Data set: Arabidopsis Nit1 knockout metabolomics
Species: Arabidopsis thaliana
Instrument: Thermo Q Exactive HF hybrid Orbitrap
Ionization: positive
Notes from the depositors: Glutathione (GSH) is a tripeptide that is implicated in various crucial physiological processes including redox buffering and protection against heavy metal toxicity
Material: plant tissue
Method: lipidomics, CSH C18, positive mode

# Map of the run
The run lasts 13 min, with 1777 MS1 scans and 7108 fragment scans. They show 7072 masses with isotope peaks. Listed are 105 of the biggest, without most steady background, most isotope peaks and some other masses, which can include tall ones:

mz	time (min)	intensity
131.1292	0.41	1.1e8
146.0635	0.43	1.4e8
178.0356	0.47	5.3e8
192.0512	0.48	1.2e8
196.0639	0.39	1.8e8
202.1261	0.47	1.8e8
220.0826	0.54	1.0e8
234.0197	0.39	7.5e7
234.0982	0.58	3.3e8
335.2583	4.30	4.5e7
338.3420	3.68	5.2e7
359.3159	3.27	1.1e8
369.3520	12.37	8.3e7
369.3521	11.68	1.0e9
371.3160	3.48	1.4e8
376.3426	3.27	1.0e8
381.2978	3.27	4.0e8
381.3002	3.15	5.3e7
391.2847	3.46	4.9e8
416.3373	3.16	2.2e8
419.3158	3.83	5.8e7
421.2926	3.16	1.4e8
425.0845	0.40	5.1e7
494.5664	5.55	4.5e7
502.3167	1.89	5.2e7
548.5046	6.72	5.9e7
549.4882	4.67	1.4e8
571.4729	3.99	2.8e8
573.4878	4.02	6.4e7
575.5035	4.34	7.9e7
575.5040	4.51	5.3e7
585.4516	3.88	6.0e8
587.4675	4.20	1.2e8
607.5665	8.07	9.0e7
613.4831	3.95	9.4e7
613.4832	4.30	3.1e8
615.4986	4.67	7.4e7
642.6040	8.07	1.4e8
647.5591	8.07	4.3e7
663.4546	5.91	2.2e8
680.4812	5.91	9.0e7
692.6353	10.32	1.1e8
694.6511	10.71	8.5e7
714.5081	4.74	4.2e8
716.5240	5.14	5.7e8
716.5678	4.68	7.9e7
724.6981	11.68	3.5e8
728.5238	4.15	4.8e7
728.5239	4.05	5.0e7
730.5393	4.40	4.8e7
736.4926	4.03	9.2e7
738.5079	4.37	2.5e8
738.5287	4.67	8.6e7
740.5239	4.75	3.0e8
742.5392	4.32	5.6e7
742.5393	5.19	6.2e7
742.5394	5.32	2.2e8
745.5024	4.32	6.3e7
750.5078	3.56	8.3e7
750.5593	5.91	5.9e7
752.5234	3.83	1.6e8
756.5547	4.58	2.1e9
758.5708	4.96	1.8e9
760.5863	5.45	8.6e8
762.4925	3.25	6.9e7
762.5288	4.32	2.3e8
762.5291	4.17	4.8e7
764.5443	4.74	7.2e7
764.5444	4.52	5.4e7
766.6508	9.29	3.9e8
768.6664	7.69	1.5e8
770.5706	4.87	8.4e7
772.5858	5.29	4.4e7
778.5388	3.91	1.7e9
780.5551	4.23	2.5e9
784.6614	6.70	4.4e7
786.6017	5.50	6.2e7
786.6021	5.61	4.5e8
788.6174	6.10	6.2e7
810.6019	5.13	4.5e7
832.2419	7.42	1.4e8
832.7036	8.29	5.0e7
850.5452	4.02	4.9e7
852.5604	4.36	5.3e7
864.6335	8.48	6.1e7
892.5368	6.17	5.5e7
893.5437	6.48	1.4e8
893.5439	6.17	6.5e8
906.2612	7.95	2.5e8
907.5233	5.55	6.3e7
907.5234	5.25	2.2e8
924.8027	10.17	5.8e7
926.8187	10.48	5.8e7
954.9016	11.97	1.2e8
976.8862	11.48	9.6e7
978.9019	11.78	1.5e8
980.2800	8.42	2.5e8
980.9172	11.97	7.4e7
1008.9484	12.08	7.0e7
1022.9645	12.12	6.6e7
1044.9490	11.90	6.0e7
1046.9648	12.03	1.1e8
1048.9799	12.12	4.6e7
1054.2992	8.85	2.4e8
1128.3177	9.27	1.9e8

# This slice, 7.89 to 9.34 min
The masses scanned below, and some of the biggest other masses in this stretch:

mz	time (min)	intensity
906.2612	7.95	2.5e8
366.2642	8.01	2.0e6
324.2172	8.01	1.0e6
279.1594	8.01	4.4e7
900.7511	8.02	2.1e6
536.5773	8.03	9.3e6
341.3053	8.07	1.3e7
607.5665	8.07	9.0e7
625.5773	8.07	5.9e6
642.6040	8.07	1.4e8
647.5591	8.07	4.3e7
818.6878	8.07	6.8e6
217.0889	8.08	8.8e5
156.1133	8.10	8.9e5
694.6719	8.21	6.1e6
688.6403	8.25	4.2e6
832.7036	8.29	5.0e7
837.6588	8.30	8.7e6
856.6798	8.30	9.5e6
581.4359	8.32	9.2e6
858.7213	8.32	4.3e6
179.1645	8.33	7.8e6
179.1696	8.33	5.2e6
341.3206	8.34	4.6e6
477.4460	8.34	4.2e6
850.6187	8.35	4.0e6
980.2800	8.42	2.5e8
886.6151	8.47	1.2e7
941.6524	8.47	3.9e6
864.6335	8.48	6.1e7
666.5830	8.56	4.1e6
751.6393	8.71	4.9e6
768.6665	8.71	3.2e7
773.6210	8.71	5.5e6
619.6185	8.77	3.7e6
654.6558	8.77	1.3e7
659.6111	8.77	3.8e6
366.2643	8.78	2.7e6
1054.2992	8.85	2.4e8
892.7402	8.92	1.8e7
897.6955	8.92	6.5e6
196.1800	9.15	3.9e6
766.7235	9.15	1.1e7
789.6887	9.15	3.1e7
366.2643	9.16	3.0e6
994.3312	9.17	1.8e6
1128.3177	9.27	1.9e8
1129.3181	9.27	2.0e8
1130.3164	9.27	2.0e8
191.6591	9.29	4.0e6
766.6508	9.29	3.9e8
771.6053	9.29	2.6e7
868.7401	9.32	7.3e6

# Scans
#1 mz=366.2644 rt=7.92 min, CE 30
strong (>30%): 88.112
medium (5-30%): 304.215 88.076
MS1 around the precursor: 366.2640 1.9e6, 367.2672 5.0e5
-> Best ion formula, uncertain: C21H36NO4+.
Assigned peaks:
  88.112: C5H14N+
  88.076: C4H10NO+

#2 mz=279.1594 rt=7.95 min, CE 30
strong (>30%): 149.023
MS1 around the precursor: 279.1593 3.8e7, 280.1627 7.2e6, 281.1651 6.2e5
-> Tentatively Dibutyl phthalate, CCCCOC(=O)c1ccccc1C(=O)OCCCC or a related isomer (C16H22O4, [M+H]+). Likely class: Benzene and substituted derivatives.
Assigned peaks:
  149.023: C8H5O3+
Chance of each structure for C16H22O4 [M+H]+:
  Dibutyl phthalate, CCCCOC(=O)c1ccccc1C(=O)OCCCC 0.44
  Diisobutyl phthalate, CC(C)COC(=O)c1ccccc1C(=O)OCC(C)C 0.07
  Octyl hydrogen phthalate, CCCCCCCCOC(=O)c1ccccc1C(=O)O 0.05
  other 0.44

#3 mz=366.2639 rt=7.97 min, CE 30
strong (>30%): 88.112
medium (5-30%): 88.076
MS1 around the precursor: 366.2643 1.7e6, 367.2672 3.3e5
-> Best ion formula, uncertain: C21H36NO4+.
Assigned peaks:
  88.112: C5H14N+
  88.076: C4H10NO+

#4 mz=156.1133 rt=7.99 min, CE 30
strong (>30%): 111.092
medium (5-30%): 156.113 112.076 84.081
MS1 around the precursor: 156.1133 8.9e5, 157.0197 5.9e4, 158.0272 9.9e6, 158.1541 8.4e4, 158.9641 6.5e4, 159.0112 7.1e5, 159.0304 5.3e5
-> Ion C7H14N3O+, likely [M+H]+ of C7H13N3O; structure open.
Assigned peaks:
  156.113: C7H14N3O+ (precursor)
  112.076: C6H10NO+ (CH4N2 lost)
  111.092: C6H11N2+ (CH3NO lost)
  84.081: C5H10N+ (C2H4N2O lost)

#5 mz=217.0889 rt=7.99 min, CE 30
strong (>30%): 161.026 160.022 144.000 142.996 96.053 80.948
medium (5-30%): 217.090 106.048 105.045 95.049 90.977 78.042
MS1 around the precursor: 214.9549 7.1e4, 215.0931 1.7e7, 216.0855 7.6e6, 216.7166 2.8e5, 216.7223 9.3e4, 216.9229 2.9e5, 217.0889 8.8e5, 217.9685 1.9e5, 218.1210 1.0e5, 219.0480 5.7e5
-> Neutral losses: C4H8 to 161.026. Small ions: 95.049 C6H7O+. Formula: undetermined. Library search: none.

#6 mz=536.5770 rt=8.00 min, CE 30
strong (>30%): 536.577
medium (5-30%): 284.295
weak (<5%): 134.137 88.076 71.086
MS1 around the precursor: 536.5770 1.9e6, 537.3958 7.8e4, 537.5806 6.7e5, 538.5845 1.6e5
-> Best ion formula, uncertain: C36H74NO+. Likely class: Fatty Acyls.
Assigned peaks:
  536.577: C36H74NO+ (precursor)
  284.295: C18H38NO+
  88.076: C4H10NO+
  71.086: C5H11+

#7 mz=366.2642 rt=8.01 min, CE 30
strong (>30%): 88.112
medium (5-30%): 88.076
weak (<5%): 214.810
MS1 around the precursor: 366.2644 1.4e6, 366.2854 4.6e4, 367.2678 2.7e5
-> Best ion formula, uncertain: C21H36NO4+.
Assigned peaks:
  88.112: C5H14N+
  88.076: C4H10NO+

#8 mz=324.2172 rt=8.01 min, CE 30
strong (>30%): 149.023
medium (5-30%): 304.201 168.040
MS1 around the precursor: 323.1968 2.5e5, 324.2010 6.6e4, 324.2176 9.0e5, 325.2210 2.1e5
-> Best ion formula, uncertain: C18H30NO4+. Likely class: Benzene and substituted derivatives.
Assigned peaks:
  149.023: C8H5O3+

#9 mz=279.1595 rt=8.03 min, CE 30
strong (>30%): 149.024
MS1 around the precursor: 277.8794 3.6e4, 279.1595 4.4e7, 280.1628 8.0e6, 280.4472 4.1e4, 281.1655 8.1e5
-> Tentatively Dibutyl phthalate, CCCCOC(=O)c1ccccc1C(=O)OCCCC or a related isomer (C16H22O4, [M+H]+). Likely class: Benzene and substituted derivatives.
Assigned peaks:
  149.024: C8H5O3+
Chance of each structure for C16H22O4 [M+H]+:
  Dibutyl phthalate, CCCCOC(=O)c1ccccc1C(=O)OCCCC 0.44
  Diisobutyl phthalate, CC(C)COC(=O)c1ccccc1C(=O)OCC(C)C 0.07
  Octyl hydrogen phthalate, CCCCCCCCOC(=O)c1ccccc1C(=O)O 0.05
  other 0.44

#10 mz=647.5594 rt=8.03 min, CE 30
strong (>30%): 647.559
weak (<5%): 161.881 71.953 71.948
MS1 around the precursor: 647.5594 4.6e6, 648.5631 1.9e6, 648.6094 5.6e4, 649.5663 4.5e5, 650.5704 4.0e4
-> Composition C39H76NaO5+; not identified further. Another ion of the same compound would help confirm this.

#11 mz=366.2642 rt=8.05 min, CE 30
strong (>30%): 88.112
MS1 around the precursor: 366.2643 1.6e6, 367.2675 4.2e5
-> Best ion formula, uncertain: C21H36NO4+.
Assigned peaks:
  88.112: C5H14N+

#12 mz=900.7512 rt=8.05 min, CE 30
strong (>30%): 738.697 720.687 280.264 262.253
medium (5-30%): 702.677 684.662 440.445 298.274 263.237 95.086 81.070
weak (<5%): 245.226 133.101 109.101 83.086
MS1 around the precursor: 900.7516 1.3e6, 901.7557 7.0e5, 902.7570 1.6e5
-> Tentatively the lipid HexCer 46:1;O4 (C52H101NO10, [M+H]+).
Assigned peaks:
  738.697: C46H92NO5+
  720.687: C46H90NO4+
  702.677: C46H88NO3+
  298.274: C18H36NO2+
  280.264: C18H34NO+
  263.237: C18H31O+
  262.253: C18H32N+
  245.226: C18H29+
  133.101: C10H13+
  109.101: C8H13+
  95.086: C7H11+
  83.086: C6H11+
  81.070: C6H9+

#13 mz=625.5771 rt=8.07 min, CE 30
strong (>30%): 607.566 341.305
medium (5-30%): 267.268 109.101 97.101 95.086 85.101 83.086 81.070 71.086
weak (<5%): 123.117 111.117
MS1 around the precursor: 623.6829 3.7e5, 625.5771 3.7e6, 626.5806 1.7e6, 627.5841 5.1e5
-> Elutes with scan 10, and together they fit one molecule, C39H76O5, as [M+Na]+ there and [M+H]+ here. [M+H]+ of C39H76O5. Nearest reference: DG 18:0_18:0; the fit is partial. Branching and the place of the chain on the backbone are not determined. Class: diacylglycerol.
Assigned peaks:
  607.566: C39H75O4+ (H2O lost)
  267.268: C18H35O+
  123.117: C9H15+
  111.117: C8H15+
  109.101: C8H13+
  97.101: C7H13+
  95.086: C7H11+
  85.101: C6H13+
  83.086: C6H11+
  81.070: C6H9+
  71.086: C5H11+

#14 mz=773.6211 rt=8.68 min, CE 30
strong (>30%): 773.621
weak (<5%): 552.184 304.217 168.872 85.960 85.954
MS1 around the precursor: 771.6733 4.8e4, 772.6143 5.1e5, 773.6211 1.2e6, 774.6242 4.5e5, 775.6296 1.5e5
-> Best ion formula, uncertain: C53H82NaO2+. Another ion of the same compound would help confirm this.

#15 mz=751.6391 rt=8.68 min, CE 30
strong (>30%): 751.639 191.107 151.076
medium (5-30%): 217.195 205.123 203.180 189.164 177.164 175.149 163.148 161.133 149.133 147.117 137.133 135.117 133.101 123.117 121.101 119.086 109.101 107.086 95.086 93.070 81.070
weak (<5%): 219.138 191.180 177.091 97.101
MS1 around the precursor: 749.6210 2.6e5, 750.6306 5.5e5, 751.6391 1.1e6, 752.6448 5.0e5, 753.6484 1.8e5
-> Appears at about the same time as scan 14, and together they fit one molecule, C53H82O2, as [M+Na]+ there and [M+H]+ here. So this ion is probably C53H83O2+.
Assigned peaks:
  751.639: C53H83O2+ (precursor)
  219.138: C14H19O2+
  217.195: C16H25+
  205.123: C13H17O2+
  203.180: C15H23+
  191.180: C14H23+
  191.107: C12H15O2+
  189.164: C14H21+
  177.164: C13H21+
  177.091: C11H13O2+
  175.149: C13H19+
  163.148: C12H19+
  161.133: C12H17+
  151.076: C9H11O2+
  149.133: C11H17+
  147.117: C11H15+
  137.133: C10H17+
  135.117: C10H15+
  133.101: C10H13+
  123.117: C9H15+
  119.086: C9H11+
  109.101: C8H13+
  107.086: C8H11+
  97.101: C7H13+
  95.086: C7H11+
  93.070: C7H9+
  81.070: C6H9+
Chance of each structure for C53H82O2 [M+H]+:
  plastochromanol 8, CC(C)=CCCC(C)=CCCC(C)=CCCC(C)=CCCC(C)=CCCC(C)=CCCC(C)=CCCC(C)=CCCC1(C)CCc2cc(O)c(C)c(C)c2O1 0.08
  plastoquinol-9, CC(C)=CCCC(C)=CCCC(C)=CCCC(C)=CCCC(C)=CCCC(C)=CCCC(C)=CCCC(C)=CCCC(C)=CCc1cc(O)c(C)c(C)c1O 0.08
  other 0.84

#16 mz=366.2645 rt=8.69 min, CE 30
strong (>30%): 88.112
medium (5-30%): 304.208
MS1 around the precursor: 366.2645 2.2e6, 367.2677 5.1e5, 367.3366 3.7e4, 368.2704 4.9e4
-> Best ion formula, uncertain: C21H36NO4+.
Assigned peaks:
  88.112: C5H14N+

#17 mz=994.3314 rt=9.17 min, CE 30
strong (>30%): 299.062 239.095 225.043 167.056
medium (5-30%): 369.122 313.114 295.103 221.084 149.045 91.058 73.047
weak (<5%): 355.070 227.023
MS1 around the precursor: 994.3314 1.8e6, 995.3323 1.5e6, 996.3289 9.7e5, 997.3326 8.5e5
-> Likely siloxane background ion.

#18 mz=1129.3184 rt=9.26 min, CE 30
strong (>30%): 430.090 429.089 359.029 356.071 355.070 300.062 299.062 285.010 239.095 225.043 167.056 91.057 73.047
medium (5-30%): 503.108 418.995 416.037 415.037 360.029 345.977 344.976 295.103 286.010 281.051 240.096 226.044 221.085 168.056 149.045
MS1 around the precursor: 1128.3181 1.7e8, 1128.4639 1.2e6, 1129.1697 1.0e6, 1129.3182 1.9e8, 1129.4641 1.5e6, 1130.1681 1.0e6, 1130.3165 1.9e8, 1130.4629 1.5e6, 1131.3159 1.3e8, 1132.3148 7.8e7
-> Likely siloxane background ion.

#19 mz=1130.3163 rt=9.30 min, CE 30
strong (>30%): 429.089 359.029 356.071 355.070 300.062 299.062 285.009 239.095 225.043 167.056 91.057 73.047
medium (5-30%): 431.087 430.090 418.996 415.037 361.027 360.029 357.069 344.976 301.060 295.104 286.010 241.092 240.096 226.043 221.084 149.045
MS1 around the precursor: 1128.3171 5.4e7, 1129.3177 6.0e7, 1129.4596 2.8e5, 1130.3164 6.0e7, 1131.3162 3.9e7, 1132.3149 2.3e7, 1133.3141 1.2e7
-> Likely siloxane background ion.

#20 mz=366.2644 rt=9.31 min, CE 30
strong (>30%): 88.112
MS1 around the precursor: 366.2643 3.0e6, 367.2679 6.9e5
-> Best ion formula, uncertain: C21H36NO4+.
Assigned peaks:
  88.112: C5H14N+

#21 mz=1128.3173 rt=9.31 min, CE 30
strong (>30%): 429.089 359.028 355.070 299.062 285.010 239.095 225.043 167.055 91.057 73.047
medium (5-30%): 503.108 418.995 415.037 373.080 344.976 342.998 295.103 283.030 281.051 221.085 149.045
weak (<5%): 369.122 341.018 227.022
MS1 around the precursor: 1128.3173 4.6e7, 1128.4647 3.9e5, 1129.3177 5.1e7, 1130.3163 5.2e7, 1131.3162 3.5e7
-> Likely siloxane background ion.

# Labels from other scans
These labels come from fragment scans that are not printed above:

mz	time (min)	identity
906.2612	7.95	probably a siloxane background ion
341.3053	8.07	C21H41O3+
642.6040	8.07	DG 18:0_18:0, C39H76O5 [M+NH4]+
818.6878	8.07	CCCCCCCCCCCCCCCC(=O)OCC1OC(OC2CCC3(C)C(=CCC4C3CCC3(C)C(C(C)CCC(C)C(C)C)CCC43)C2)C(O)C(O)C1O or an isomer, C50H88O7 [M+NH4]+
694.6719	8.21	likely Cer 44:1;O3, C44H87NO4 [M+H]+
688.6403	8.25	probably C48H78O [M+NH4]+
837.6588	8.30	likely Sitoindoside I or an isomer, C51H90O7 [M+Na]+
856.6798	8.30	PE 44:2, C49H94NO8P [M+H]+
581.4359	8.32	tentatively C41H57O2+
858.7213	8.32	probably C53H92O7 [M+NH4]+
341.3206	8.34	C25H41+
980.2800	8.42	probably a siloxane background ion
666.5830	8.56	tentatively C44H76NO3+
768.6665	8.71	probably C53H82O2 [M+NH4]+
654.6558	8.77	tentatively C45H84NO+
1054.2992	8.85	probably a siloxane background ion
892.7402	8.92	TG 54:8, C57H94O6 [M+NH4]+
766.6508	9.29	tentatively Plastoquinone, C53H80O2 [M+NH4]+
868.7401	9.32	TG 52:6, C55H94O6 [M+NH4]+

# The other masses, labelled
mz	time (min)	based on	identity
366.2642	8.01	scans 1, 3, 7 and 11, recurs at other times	tentatively C21H36NO4+ (perhaps background, or a peak's tail)
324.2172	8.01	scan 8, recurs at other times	tentatively C18H30NO4+ (perhaps background, or a peak's tail)
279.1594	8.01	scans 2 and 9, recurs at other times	tentatively Dibutyl phthalate or an isomer, C16H22O4 [M+H]+, usually a lab contaminant (perhaps background, or a peak's tail)
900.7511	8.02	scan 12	tentatively HexCer 46:1;O4, C52H101NO10 [M+H]+
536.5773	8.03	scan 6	tentatively C36H74NO+
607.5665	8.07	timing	probably [M+H-H2O]+ of the molecule that gives 642.6040 (DG 18:0_18:0)
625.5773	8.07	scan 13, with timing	probably [M+H]+ of the molecule that gives 642.6040 (DG 18:0_18:0)
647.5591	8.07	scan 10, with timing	probably [M+Na]+ of the molecule that gives 642.6040 (DG 18:0_18:0)
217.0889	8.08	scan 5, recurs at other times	unlabelled (perhaps background, or a peak's tail)
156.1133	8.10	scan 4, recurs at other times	probably C7H13N3O [M+H]+ (perhaps background, or a peak's tail)
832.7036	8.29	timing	probably [M+NH4]+ of the molecule that gives 837.6588 (likely Sitoindoside I or an isomer)
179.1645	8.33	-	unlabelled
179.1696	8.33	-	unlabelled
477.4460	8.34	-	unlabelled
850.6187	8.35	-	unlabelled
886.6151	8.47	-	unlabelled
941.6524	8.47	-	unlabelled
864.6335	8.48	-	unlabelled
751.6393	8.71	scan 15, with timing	probably [M+H]+ of the molecule that gives 768.6665 (C53H82O2)
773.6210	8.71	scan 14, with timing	probably [M+Na]+ of the molecule that gives 768.6665 (C53H82O2)
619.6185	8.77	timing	probably [M+H-H2O]+ of the molecule that gives 654.6558 (tentatively C45H80O)
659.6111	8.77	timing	probably [M+Na]+ of the molecule that gives 654.6558 (tentatively C45H80O)
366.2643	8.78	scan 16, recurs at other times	tentatively C21H36NO4+ (perhaps background, or a peak's tail)
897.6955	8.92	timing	probably [M+Na]+ of the molecule that gives 892.7402 (TG 54:8)
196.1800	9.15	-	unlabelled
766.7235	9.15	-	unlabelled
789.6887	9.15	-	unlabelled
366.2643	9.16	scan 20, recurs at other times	tentatively C21H36NO4+ (perhaps background, or a peak's tail)
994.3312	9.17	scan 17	probably a siloxane background ion
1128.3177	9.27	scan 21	probably a siloxane background ion
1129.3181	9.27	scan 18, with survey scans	probably an isotope peak of 1128.3177
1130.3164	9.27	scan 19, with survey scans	probably an isotope peak of 1128.3177
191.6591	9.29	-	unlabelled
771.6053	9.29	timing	probably [M+Na]+ of the molecule that gives 766.6508 (tentatively Plastoquinone)

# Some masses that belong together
- At 8.07 min, 4 masses probably come from one molecule, DG 18:0_18:0 (C39H76O5): 642.6040 [M+NH4]+, 625.5773 [M+H]+, 647.5591 [M+Na]+ and 607.5665 [M+H-H2O]+.
- At 8.30 min, 2 masses probably come from one molecule, likely Sitoindoside I or an isomer (C51H90O7): 837.6588 [M+Na]+ and 832.7036 [M+NH4]+.
- At 8.71 min, 3 masses probably come from one molecule, C53H82O2: 768.6665 [M+NH4]+, 751.6393 [M+H]+ and 773.6210 [M+Na]+.
- At 8.77 min, 3 masses probably come from one molecule, C45H80O: 654.6558 [M+NH4]+, 659.6111 [M+Na]+ and 619.6185 [M+H-H2O]+.
- At 8.92 min, 2 masses probably come from one molecule, TG 54:8 (C57H94O6): 892.7402 [M+NH4]+ and 897.6955 [M+Na]+.
- At 9.29 min, 2 masses probably come from one molecule, tentatively Plastoquinone (C53H80O2): 766.6508 [M+NH4]+ and 771.6053 [M+Na]+.